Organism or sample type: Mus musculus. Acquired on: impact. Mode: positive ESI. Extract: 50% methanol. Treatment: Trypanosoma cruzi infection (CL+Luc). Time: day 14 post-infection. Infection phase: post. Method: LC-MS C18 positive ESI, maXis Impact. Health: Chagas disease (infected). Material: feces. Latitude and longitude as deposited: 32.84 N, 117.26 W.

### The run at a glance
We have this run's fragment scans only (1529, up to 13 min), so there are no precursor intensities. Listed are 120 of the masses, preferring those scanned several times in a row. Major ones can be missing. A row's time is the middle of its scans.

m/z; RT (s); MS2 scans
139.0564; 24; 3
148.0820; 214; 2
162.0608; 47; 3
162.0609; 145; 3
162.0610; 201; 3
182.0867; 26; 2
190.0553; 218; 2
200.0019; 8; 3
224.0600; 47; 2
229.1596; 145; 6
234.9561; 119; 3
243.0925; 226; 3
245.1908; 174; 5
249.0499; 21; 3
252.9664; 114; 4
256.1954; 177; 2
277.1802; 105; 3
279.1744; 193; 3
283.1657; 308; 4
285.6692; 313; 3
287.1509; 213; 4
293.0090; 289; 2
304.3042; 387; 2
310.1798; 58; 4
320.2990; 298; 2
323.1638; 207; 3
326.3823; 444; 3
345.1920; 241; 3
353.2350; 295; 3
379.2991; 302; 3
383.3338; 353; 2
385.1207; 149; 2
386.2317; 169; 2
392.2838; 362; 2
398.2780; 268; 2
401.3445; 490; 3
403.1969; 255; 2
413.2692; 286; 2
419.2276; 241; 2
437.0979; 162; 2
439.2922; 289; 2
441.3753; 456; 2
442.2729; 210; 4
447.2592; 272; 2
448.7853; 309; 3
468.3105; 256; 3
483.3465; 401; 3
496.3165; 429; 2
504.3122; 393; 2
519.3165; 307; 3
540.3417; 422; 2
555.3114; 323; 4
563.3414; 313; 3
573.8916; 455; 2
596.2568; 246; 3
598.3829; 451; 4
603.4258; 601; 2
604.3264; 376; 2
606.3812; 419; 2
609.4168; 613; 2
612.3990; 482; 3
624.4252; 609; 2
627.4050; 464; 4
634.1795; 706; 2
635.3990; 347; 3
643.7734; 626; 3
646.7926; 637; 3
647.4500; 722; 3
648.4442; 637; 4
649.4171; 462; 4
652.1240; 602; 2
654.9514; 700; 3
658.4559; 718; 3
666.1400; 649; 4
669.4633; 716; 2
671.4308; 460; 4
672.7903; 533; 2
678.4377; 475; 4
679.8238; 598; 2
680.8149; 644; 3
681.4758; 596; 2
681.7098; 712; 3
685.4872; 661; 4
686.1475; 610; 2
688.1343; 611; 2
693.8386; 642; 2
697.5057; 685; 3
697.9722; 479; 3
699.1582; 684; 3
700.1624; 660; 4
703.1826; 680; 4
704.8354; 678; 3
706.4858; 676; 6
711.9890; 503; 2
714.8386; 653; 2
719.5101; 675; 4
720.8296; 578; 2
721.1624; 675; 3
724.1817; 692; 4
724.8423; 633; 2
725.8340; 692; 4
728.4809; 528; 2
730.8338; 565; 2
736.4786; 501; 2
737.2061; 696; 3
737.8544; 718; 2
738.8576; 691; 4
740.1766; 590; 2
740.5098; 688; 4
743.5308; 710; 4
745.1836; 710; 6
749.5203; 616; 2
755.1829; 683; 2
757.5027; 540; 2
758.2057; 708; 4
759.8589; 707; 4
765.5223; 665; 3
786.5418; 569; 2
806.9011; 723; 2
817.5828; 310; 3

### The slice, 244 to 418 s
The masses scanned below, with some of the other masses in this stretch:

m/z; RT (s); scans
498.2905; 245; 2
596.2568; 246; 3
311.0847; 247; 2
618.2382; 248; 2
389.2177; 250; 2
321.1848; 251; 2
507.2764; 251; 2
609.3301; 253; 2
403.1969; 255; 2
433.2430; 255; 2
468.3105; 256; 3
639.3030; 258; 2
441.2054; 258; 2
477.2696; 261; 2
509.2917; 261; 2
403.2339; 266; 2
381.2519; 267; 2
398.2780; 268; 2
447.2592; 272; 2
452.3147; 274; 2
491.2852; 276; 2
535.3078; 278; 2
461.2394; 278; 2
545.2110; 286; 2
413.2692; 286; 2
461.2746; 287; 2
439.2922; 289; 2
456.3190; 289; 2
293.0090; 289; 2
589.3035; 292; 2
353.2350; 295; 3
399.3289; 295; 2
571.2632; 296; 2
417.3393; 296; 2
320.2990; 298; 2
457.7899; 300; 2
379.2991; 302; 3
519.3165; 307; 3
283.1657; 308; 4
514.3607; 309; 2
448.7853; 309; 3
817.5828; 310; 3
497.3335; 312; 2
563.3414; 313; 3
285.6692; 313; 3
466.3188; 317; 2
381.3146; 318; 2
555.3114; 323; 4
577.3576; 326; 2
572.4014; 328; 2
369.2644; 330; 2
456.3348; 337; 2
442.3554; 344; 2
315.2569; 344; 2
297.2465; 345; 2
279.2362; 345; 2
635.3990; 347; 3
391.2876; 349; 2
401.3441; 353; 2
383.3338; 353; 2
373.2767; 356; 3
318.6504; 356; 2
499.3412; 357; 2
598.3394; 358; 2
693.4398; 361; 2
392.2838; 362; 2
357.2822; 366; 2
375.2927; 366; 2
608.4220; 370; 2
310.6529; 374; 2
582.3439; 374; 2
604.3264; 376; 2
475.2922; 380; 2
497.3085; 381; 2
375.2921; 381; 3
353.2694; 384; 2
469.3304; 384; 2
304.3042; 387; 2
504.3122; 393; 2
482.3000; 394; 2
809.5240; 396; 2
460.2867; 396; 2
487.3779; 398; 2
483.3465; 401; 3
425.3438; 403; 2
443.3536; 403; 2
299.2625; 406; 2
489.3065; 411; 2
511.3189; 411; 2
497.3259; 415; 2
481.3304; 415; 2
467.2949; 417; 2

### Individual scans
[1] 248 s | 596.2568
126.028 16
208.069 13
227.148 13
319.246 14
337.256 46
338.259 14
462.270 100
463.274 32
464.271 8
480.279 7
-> Tentatively 3-Sulfocholyltaurine, CC(CCC(=O)NCCS(=O)(=O)O)C1CCC2C3C(O)CC4CC(OS(=O)(=O)O)CCC4(C)C3CC(O)C12C or a related isomer (C26H45NO10S2, [M+H]+). Estimated probability 0.52. Likely class: Steroids and steroid derivatives.
Annotated peaks: m/z 227.148 C13H23OS+
Chance of each structure for C26H45NO10S2 [M+H]+: 3-Sulfocholyltaurine, CC(CCC(=O)NCCS(=O)(=O)O)C1CCC2C3C(O)CC4CC(OS(=O)(=O)O)CCC4(C)C3CC(O)C12C: 40%; CC(CCC(=O)NCCS(=O)(=O)O)C1CCC2C3C(OS(=O)(=O)O)CC4CC(O)CCC4(C)C3CC(O)C12C: 13%; CC(CCC(=O)NCCS(=O)(=O)O)C1CCC2C3C(OS(=O)(=O)O)C(O)C4CC(O)CCC4(C)C3CCC12C: 6%; something else: 41%

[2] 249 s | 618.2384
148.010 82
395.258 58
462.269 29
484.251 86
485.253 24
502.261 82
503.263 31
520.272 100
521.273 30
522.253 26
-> Comes out with scan 1, and together they fit one molecule, C26H45NO10S2, as [M+H]+ there and [M+Na]+ here. Tentatively 3-Sulfocholyltaurine, CC(CCC(=O)NCCS(=O)(=O)O)C1CCC2C3C(O)CC4CC(OS(=O)(=O)O)CCC4(C)C3CC(O)C12C or a related isomer (C26H45NO10S2, [M+Na]+). Estimated probability 0.51.
Annotated peaks: m/z 520.272 C26H43NNaO6S+ loss of H2O4S
Chance of each structure for C26H45NO10S2 [M+Na]+: 3-Sulfocholyltaurine, CC(CCC(=O)NCCS(=O)(=O)O)C1CCC2C3C(O)CC4CC(OS(=O)(=O)O)CCC4(C)C3CC(O)C12C: 13%; CC(CCC(=O)NCCS(=O)(=O)O)C1CCC2C3C(OS(=O)(=O)O)CC4CC(O)CCC4(C)C3CC(O)C12C: 9%; CC(CCC(=O)NCCS(=O)(=O)O)C1CCC2C3C(OS(=O)(=O)O)C(O)C4CC(O)CCC4(C)C3CCC12C: 7%; something else: 71%

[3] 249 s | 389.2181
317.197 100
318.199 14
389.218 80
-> Likely formula C17H34O8 ([M+Na]+, ion C17H34NaO8+). A better scan would help confirm this. Estimated probability 0.73.
Chance of each structure for C17H34O8 [M+Na]+: CCCCOCCOCCOCCOCCOCCOCCC(=O)O: 23%; something else: 77%

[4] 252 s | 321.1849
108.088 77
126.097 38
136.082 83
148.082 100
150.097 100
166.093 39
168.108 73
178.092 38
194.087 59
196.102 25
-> Ion formula probably C17H25N2O4+. This spectrum alone may not be enough to confirm it. Much of the strong signal is not assigned to this ion.

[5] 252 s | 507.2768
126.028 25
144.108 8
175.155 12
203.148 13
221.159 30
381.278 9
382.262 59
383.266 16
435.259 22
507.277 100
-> Ion formula probably C23H43N2O8S+. Estimated probability 0.51.
Annotated peaks: m/z 203.148 C11H23OS+; m/z 221.159 C11H25O2S+; m/z 435.259 C20H39N2O6S+ loss of C3H4O2; m/z 507.277 C23H43N2O8S+ precursor

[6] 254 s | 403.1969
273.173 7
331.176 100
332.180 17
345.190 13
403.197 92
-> Likely formula C17H32O9 ([M+Na]+, ion C17H32NaO9+). Estimated probability 0.82. Likely class: Carboxylic acids and derivatives.
Annotated peaks: m/z 273.173 C14H25O5+; m/z 403.197 C17H32NaO9+ precursor
Chance of each structure for C17H32O9 [M+Na]+: C=CCOCCOCCOCCOCCOCCOCCOCC(=O)O: 21%; C=COCCOCCOCCOCCOCCOCCOCCC(=O)O: 13%; C=CC(=O)OCCOCCOCCOCCOCCOCCOCCO: 4%; something else: 62%

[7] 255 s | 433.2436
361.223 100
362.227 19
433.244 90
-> Likely formula C19H38O9 ([M+Na]+, ion C19H38NaO9+). Estimated probability 0.72.
Chance of each structure for C19H38O9 [M+Na]+: CCCCOCCOCCOCCOCCOCCOCCOCCC(=O)O: 23%; something else: 77%

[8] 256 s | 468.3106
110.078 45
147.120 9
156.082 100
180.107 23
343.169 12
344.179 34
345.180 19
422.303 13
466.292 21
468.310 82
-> Ion formula probably C24H42N3O6+. A better scan would help confirm this.

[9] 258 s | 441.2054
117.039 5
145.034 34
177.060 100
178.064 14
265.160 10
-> The ion is C24H29N2O6+. A better scan would help confirm this. Much of the strong signal is not assigned to this ion.

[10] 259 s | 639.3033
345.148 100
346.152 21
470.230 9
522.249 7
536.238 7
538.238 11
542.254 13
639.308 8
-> Likely formula C33H42N4O9 ([M+H]+, ion C33H43N4O9+). A better scan would help confirm this. Estimated probability 0.71.
Annotated peaks: m/z 470.230 C25H32N3O6+; m/z 536.238 C29H34N3O7+; m/z 538.238 C32H32N3O5+; m/z 542.254 C28H36N3O8+ loss of C5H7NO; m/z 639.308 C33H43N4O9+ precursor

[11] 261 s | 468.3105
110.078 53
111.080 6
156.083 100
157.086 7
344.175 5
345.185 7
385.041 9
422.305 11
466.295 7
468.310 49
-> Likely formula C24H41N3O6 ([M+H]+, ion C24H42N3O6+). A better scan would help confirm this. Estimated probability 0.74.
Annotated peaks: m/z 156.083 C11H10N+; m/z 422.305 C23H40N3O4+ loss of CH2O2; m/z 468.310 C24H42N3O6+ precursor

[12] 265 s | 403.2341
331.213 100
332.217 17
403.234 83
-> Likely formula C18H36O8 ([M+Na]+, ion C18H36NaO8+). Estimated probability 0.85.

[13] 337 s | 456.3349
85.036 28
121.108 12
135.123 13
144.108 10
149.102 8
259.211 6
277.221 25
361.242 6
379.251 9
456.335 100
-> Ion formula probably C25H46NO6+.

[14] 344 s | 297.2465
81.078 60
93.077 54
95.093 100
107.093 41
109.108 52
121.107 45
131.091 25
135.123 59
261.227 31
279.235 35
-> Ion formula probably C18H33O3+. Much of the strong signal is not assigned to this ion.

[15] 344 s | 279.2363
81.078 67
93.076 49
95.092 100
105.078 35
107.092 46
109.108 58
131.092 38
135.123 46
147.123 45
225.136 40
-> The ion is C18H31O2+. Much of the strong signal is not assigned to this ion.

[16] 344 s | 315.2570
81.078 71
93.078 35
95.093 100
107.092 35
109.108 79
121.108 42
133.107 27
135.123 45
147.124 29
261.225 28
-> Likely formula C18H34O4 ([M+H]+, ion C18H35O4+). Much of the strong signal is not assigned to this ion.

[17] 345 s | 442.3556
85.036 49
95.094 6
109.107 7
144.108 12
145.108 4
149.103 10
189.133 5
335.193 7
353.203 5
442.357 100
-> Ion formula probably C25H48NO5+.

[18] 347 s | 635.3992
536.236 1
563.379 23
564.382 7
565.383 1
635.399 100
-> Likely formula C30H60O12 ([M+Na]+, ion C30H60NaO12+). Another ion of the same compound would help confirm this. Estimated probability 0.77.

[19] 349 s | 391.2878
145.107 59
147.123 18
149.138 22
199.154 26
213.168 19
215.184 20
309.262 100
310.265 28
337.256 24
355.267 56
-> The ion is C24H39O4+. A better scan would help confirm this. Much of the strong signal is not assigned to this ion.

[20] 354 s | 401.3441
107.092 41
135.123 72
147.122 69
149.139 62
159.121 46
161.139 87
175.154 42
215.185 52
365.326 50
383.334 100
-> The ion is C27H45O2+. Much of the strong signal is not assigned to this ion.

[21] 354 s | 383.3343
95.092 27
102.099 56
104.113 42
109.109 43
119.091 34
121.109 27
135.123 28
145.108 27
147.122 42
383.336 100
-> The ion is C27H43O+. Much of the strong signal is not assigned to this ion.

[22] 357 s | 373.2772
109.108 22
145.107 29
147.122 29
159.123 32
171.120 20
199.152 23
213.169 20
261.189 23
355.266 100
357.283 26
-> Ion formula probably C24H37O3+. Much of the strong signal is not assigned to this ion.

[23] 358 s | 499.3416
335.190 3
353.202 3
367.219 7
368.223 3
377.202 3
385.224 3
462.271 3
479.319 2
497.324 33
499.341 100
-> Ion formula probably C29H48NaO5+. A better scan would help confirm this.

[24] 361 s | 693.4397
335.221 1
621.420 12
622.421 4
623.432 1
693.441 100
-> Ion formula probably C33H66NaO13+. Another ion of the same compound would help confirm this. Estimated probability 0.59.

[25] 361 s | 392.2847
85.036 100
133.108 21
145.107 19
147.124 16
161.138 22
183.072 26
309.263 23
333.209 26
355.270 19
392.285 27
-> Ion formula probably C23H38NO4+. A better scan would help confirm this. Much of the strong signal is not assigned to this ion.

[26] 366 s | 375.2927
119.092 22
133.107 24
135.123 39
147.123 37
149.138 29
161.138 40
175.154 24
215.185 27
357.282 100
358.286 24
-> The ion is C24H39O3+. Much of the strong signal is not assigned to this ion.

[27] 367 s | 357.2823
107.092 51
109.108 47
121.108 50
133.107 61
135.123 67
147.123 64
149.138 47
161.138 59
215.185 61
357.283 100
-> Ion formula probably C24H37O2+. A better scan would help confirm this. Much of the strong signal is not assigned to this ion.

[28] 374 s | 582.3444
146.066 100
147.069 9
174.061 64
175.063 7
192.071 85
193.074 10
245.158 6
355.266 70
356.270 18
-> The ion is C34H48NO7+. A better scan would help confirm this.

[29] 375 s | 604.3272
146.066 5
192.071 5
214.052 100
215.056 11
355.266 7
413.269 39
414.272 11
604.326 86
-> Ion formula probably C34H47NNaO7+. Estimated probability 0.64.
Annotated peaks: m/z 214.052 C12H8NO3+; m/z 604.326 C34H47NNaO7+ precursor
Chance of each structure for C34H47NO7 [M+Na]+: CC(CCC(=O)O)C1CCC2C3C(O)CC4CC(OC(=O)CC5C(=O)Nc6ccccc65)CCC4(C)C3CC(O)C12C (in silico): 23%; something else: 77%

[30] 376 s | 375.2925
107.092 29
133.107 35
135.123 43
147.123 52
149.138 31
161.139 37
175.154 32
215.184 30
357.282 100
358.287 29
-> The ion is C24H39O3+. Much of the strong signal is not assigned to this ion.

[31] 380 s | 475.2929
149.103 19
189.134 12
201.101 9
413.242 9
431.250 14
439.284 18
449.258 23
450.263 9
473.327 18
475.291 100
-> Unknown.

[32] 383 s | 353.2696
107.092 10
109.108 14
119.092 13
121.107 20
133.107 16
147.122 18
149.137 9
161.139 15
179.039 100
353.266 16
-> Ion formula probably C21H37O4+. A better scan would help confirm this. Much of the strong signal is not assigned to this ion.

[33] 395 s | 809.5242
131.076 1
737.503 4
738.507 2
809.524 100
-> Likely formula C39H78O15 ([M+Na]+, ion C39H78NaO15+). Another ion of the same compound would help confirm this. Estimated probability 0.70.

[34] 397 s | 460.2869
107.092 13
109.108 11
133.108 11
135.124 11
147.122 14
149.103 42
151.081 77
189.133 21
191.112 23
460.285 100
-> Not annotated.

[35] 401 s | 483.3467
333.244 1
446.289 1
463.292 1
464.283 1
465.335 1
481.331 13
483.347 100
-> Candidate ion formulas, none certain: C31H47O4+, score 0.66; C26H47N2O6+, score 0.25. If right, neutral C31H46O4, [M+H]+. Assuming C31H47O4+: fragments: 465.335 C31H45O3+, 333.244 C21H33O3+.

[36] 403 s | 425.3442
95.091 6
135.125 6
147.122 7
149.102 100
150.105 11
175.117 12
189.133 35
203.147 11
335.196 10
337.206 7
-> Ion formula probably C29H45O2+. Much of the strong signal is not assigned to this ion.

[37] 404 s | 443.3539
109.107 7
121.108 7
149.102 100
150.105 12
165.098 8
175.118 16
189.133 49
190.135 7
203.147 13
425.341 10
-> The ion is C29H47O3+. A better scan would help confirm this. Much of the strong signal is not assigned to this ion.

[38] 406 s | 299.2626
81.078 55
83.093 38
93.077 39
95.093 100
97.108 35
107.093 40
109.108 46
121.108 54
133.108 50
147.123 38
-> The ion is C18H35O3+. Another ion of the same compound would help confirm this. Much of the strong signal is not assigned to this ion.

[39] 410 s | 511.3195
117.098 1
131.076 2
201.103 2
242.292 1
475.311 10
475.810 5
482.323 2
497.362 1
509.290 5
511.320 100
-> Ion formula probably C26H49NaO6P+. Another ion of the same compound would help confirm this.

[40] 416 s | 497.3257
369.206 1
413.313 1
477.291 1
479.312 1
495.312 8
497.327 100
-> Ion formula probably C29H46NaO5+. A better scan would help confirm this.

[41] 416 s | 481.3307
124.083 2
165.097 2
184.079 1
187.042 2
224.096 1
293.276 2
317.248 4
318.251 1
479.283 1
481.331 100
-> Unknown.

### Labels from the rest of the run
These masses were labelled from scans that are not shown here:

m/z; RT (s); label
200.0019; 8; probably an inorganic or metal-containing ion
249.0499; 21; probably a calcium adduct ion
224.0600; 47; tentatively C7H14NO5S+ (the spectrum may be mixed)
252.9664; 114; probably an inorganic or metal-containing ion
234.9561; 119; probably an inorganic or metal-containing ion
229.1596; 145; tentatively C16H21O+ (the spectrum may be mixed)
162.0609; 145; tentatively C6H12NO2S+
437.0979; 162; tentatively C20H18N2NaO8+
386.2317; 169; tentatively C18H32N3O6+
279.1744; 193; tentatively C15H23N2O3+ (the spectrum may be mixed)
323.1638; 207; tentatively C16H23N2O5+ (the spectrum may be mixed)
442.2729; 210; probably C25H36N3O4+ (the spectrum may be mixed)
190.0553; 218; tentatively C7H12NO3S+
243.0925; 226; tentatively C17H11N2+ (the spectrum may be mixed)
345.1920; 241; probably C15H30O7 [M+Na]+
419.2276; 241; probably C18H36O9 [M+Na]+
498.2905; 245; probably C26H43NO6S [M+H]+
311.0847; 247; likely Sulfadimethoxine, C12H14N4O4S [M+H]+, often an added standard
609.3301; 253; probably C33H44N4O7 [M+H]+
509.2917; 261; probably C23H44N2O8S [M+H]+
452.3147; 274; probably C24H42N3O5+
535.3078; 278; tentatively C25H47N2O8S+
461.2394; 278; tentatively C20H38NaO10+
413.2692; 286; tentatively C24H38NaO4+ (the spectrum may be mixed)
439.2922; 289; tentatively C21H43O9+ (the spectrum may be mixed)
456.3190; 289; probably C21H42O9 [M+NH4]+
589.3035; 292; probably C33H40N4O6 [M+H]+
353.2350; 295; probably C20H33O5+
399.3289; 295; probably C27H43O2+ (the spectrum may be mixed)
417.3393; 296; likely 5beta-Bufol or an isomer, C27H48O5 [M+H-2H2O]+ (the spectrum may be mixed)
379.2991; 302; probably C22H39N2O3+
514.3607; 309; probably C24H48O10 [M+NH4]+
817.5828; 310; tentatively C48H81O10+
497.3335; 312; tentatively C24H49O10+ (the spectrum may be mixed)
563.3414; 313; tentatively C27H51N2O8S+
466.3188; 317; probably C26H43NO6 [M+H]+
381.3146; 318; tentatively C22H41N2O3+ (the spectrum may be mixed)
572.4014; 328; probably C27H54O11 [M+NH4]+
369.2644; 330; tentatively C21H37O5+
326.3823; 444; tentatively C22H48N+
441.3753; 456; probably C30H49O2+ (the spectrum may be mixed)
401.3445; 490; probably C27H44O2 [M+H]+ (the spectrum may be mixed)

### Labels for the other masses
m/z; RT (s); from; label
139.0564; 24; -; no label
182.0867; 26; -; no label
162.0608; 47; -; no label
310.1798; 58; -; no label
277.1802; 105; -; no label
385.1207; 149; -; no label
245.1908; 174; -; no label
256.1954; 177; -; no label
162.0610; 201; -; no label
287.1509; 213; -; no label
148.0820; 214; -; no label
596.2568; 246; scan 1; tentatively 3-Sulfocholyltaurine or an isomer, C26H45NO10S2 [M+H]+
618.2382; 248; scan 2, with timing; probably [M+Na]+ of the molecule that gives 596.2568 (tentatively 3-Sulfocholyltaurine or an isomer)
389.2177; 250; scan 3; probably C17H34O8 [M+Na]+
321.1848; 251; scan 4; tentatively C17H25N2O4+ (the spectrum may be mixed)
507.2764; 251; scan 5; tentatively C23H43N2O8S+
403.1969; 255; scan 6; probably C17H32O9 [M+Na]+
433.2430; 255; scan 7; probably C19H38O9 [M+Na]+
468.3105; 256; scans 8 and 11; probably C24H41N3O6 [M+H]+
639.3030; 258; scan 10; probably C33H42N4O9 [M+H]+
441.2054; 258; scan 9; probably C24H29N2O6+ (the spectrum may be mixed)
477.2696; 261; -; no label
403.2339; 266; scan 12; probably C18H36O8 [M+Na]+
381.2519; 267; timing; probably [M+H]+ of the molecule that gives 403.2339 (C18H36O8)
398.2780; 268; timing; probably [M+NH4]+ of the molecule that gives 403.2339 (C18H36O8)
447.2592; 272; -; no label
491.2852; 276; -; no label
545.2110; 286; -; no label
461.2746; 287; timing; probably [M+Na]+ of the molecule that gives 456.3190 (C21H42O9)
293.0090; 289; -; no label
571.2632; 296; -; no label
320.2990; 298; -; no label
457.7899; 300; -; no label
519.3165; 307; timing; probably [M+Na]+ of the molecule that gives 514.3607 (C24H48O10)
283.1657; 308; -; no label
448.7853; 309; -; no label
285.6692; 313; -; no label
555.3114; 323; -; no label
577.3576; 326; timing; probably [M+Na]+ of the molecule that gives 572.4014 (C27H54O11)
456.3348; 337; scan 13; tentatively C25H46NO6+
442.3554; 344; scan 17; tentatively C25H48NO5+
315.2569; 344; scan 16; probably C18H34O4 [M+H]+ (the spectrum may be mixed)
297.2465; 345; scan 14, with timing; probably [M+H-H2O]+ of the molecule that gives 315.2569 (C18H34O4)
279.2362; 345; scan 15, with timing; probably [M+H-2H2O]+ of the molecule that gives 315.2569 (C18H34O4)
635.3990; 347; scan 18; probably C30H60O12 [M+Na]+
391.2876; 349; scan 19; probably C24H39O4+ (the spectrum may be mixed)
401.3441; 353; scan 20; probably C27H45O2+ (the spectrum may be mixed)
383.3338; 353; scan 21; probably C27H43O+ (the spectrum may be mixed)
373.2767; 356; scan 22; tentatively C24H37O3+ (the spectrum may be mixed)
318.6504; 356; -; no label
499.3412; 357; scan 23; tentatively C29H48NaO5+
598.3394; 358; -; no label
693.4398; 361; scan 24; tentatively C33H66NaO13+
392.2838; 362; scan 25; tentatively C23H38NO4+ (the spectrum may be mixed)
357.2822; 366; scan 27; tentatively C24H37O2+ (the spectrum may be mixed)
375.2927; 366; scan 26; probably C24H39O3+ (the spectrum may be mixed)
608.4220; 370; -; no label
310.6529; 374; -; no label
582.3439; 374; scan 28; probably C34H48NO7+
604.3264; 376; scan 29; tentatively C34H47NNaO7+
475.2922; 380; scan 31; no label
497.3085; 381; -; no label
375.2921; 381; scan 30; probably C24H39O3+ (the spectrum may be mixed)
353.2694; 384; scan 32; tentatively C21H37O4+ (the spectrum may be mixed)
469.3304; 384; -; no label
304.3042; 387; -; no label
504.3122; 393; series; likely an ethoxylated polymer, in a series 44.026 Da apart in neutral mass
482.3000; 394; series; likely an ethoxylated polymer, in a series 44.026 Da apart in neutral mass
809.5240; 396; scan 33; probably C39H78O15 [M+Na]+
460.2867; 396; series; likely an ethoxylated polymer, in a series 44.026 Da apart in neutral mass
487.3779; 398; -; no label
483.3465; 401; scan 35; no label
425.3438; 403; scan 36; tentatively C29H45O2+ (the spectrum may be mixed)
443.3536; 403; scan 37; probably C29H47O3+ (the spectrum may be mixed)
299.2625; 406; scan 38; probably C18H35O3+ (the spectrum may be mixed)
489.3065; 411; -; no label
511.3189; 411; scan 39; tentatively C26H49NaO6P+
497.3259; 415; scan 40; tentatively C29H46NaO5+
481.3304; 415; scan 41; no label
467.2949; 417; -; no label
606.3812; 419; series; likely an ethoxylated polymer, in a series 44.026 Da apart in neutral mass
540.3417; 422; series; likely an ethoxylated polymer, in a series 44.026 Da apart in neutral mass
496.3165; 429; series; likely an ethoxylated polymer, in a series 44.026 Da apart in neutral mass
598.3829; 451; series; likely an ethoxylated polymer, in a series 44.026 Da apart in neutral mass
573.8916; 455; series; likely an ethoxylated polymer, in a series 44.026 Da apart in neutral mass
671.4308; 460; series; likely an ethoxylated polymer, in a series 44.026 Da apart in neutral mass
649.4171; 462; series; likely an ethoxylated polymer, in a series 44.026 Da apart in neutral mass
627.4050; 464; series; likely an ethoxylated polymer, in a series 44.026 Da apart in neutral mass
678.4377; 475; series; likely an ethoxylated polymer, in a series 44.026 Da apart in neutral mass
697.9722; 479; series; likely an ethoxylated polymer, in a series 44.026 Da apart in neutral mass
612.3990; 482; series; likely an ethoxylated polymer, in a series 44.026 Da apart in neutral mass
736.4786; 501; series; likely an ethoxylated polymer, in a series 44.026 Da apart in neutral mass
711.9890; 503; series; likely an ethoxylated polymer, in a series 44.026 Da apart in neutral mass
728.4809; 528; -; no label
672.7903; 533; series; likely an ethoxylated polymer, in a series 44.026 Da apart in neutral mass
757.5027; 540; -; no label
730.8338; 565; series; likely an ethoxylated polymer, in a series 44.026 Da apart in neutral mass
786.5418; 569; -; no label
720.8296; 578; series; likely an ethoxylated polymer, in a series 44.026 Da apart in neutral mass
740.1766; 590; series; likely an ethoxylated polymer, in a series 44.026 Da apart in neutral mass
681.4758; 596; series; likely an ethoxylated polymer, in a series 44.026 Da apart in neutral mass
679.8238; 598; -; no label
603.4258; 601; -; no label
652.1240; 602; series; likely an ethoxylated polymer, in a series 44.026 Da apart in neutral mass
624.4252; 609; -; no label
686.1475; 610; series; likely an ethoxylated polymer, in a series 44.026 Da apart in neutral mass
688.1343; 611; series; likely an ethoxylated polymer, in a series 44.026 Da apart in neutral mass
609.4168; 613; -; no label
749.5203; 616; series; likely an ethoxylated polymer, in a series 44.026 Da apart in neutral mass
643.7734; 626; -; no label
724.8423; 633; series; likely an ethoxylated polymer, in a series 44.026 Da apart in neutral mass
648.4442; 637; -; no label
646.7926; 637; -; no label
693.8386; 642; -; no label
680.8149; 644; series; likely an ethoxylated polymer, in a series 44.026 Da apart in neutral mass
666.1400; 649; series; likely an ethoxylated polymer, in a series 44.026 Da apart in neutral mass
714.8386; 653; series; likely an ethoxylated polymer, in a series 44.026 Da apart in neutral mass
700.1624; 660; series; likely an ethoxylated polymer, in a series 44.026 Da apart in neutral mass
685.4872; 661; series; likely an ethoxylated polymer, in a series 44.026 Da apart in neutral mass
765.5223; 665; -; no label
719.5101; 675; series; likely an ethoxylated polymer, in a series 44.026 Da apart in neutral mass
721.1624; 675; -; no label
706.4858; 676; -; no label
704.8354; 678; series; likely an ethoxylated polymer, in a series 44.026 Da apart in neutral mass
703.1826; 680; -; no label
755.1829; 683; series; likely an ethoxylated polymer, in a series 44.026 Da apart in neutral mass
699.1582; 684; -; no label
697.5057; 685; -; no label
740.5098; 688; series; likely an ethoxylated polymer, in a series 44.026 Da apart in neutral mass
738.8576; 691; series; likely an ethoxylated polymer, in a series 44.026 Da apart in neutral mass
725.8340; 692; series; likely an ethoxylated polymer, in a series 44.026 Da apart in neutral mass
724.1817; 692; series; likely an ethoxylated polymer, in a series 44.026 Da apart in neutral mass
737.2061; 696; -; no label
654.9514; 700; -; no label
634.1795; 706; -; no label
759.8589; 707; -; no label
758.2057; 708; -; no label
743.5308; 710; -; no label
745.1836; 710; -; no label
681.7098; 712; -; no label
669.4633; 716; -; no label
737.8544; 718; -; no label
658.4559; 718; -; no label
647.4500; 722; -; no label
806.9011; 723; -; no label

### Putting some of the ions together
- At 246 s, 2 masses probably come from one molecule, tentatively 3-Sulfocholyltaurine or an isomer (C26H45NO10S2): 596.2568 [M+H]+ and 618.2382 [M+Na]+.
- At 266 s, 3 masses probably come from one molecule, C18H36O8: 403.2339 [M+Na]+, 381.2519 [M+H]+ and 398.2780 [M+NH4]+.
- At 289 s, 2 masses probably come from one molecule, C21H42O9: 456.3190 [M+NH4]+ and 461.2746 [M+Na]+.
- At 309 s, 2 masses probably come from one molecule, C24H48O10: 514.3607 [M+NH4]+ and 519.3165 [M+Na]+.
- At 328 s, 2 masses probably come from one molecule, C27H54O11: 572.4014 [M+NH4]+ and 577.3576 [M+Na]+.
- At 344 s, 3 masses probably come from one molecule, C18H34O4: 315.2569 [M+H]+, 297.2465 [M+H-H2O]+ and 279.2362 [M+H-2H2O]+.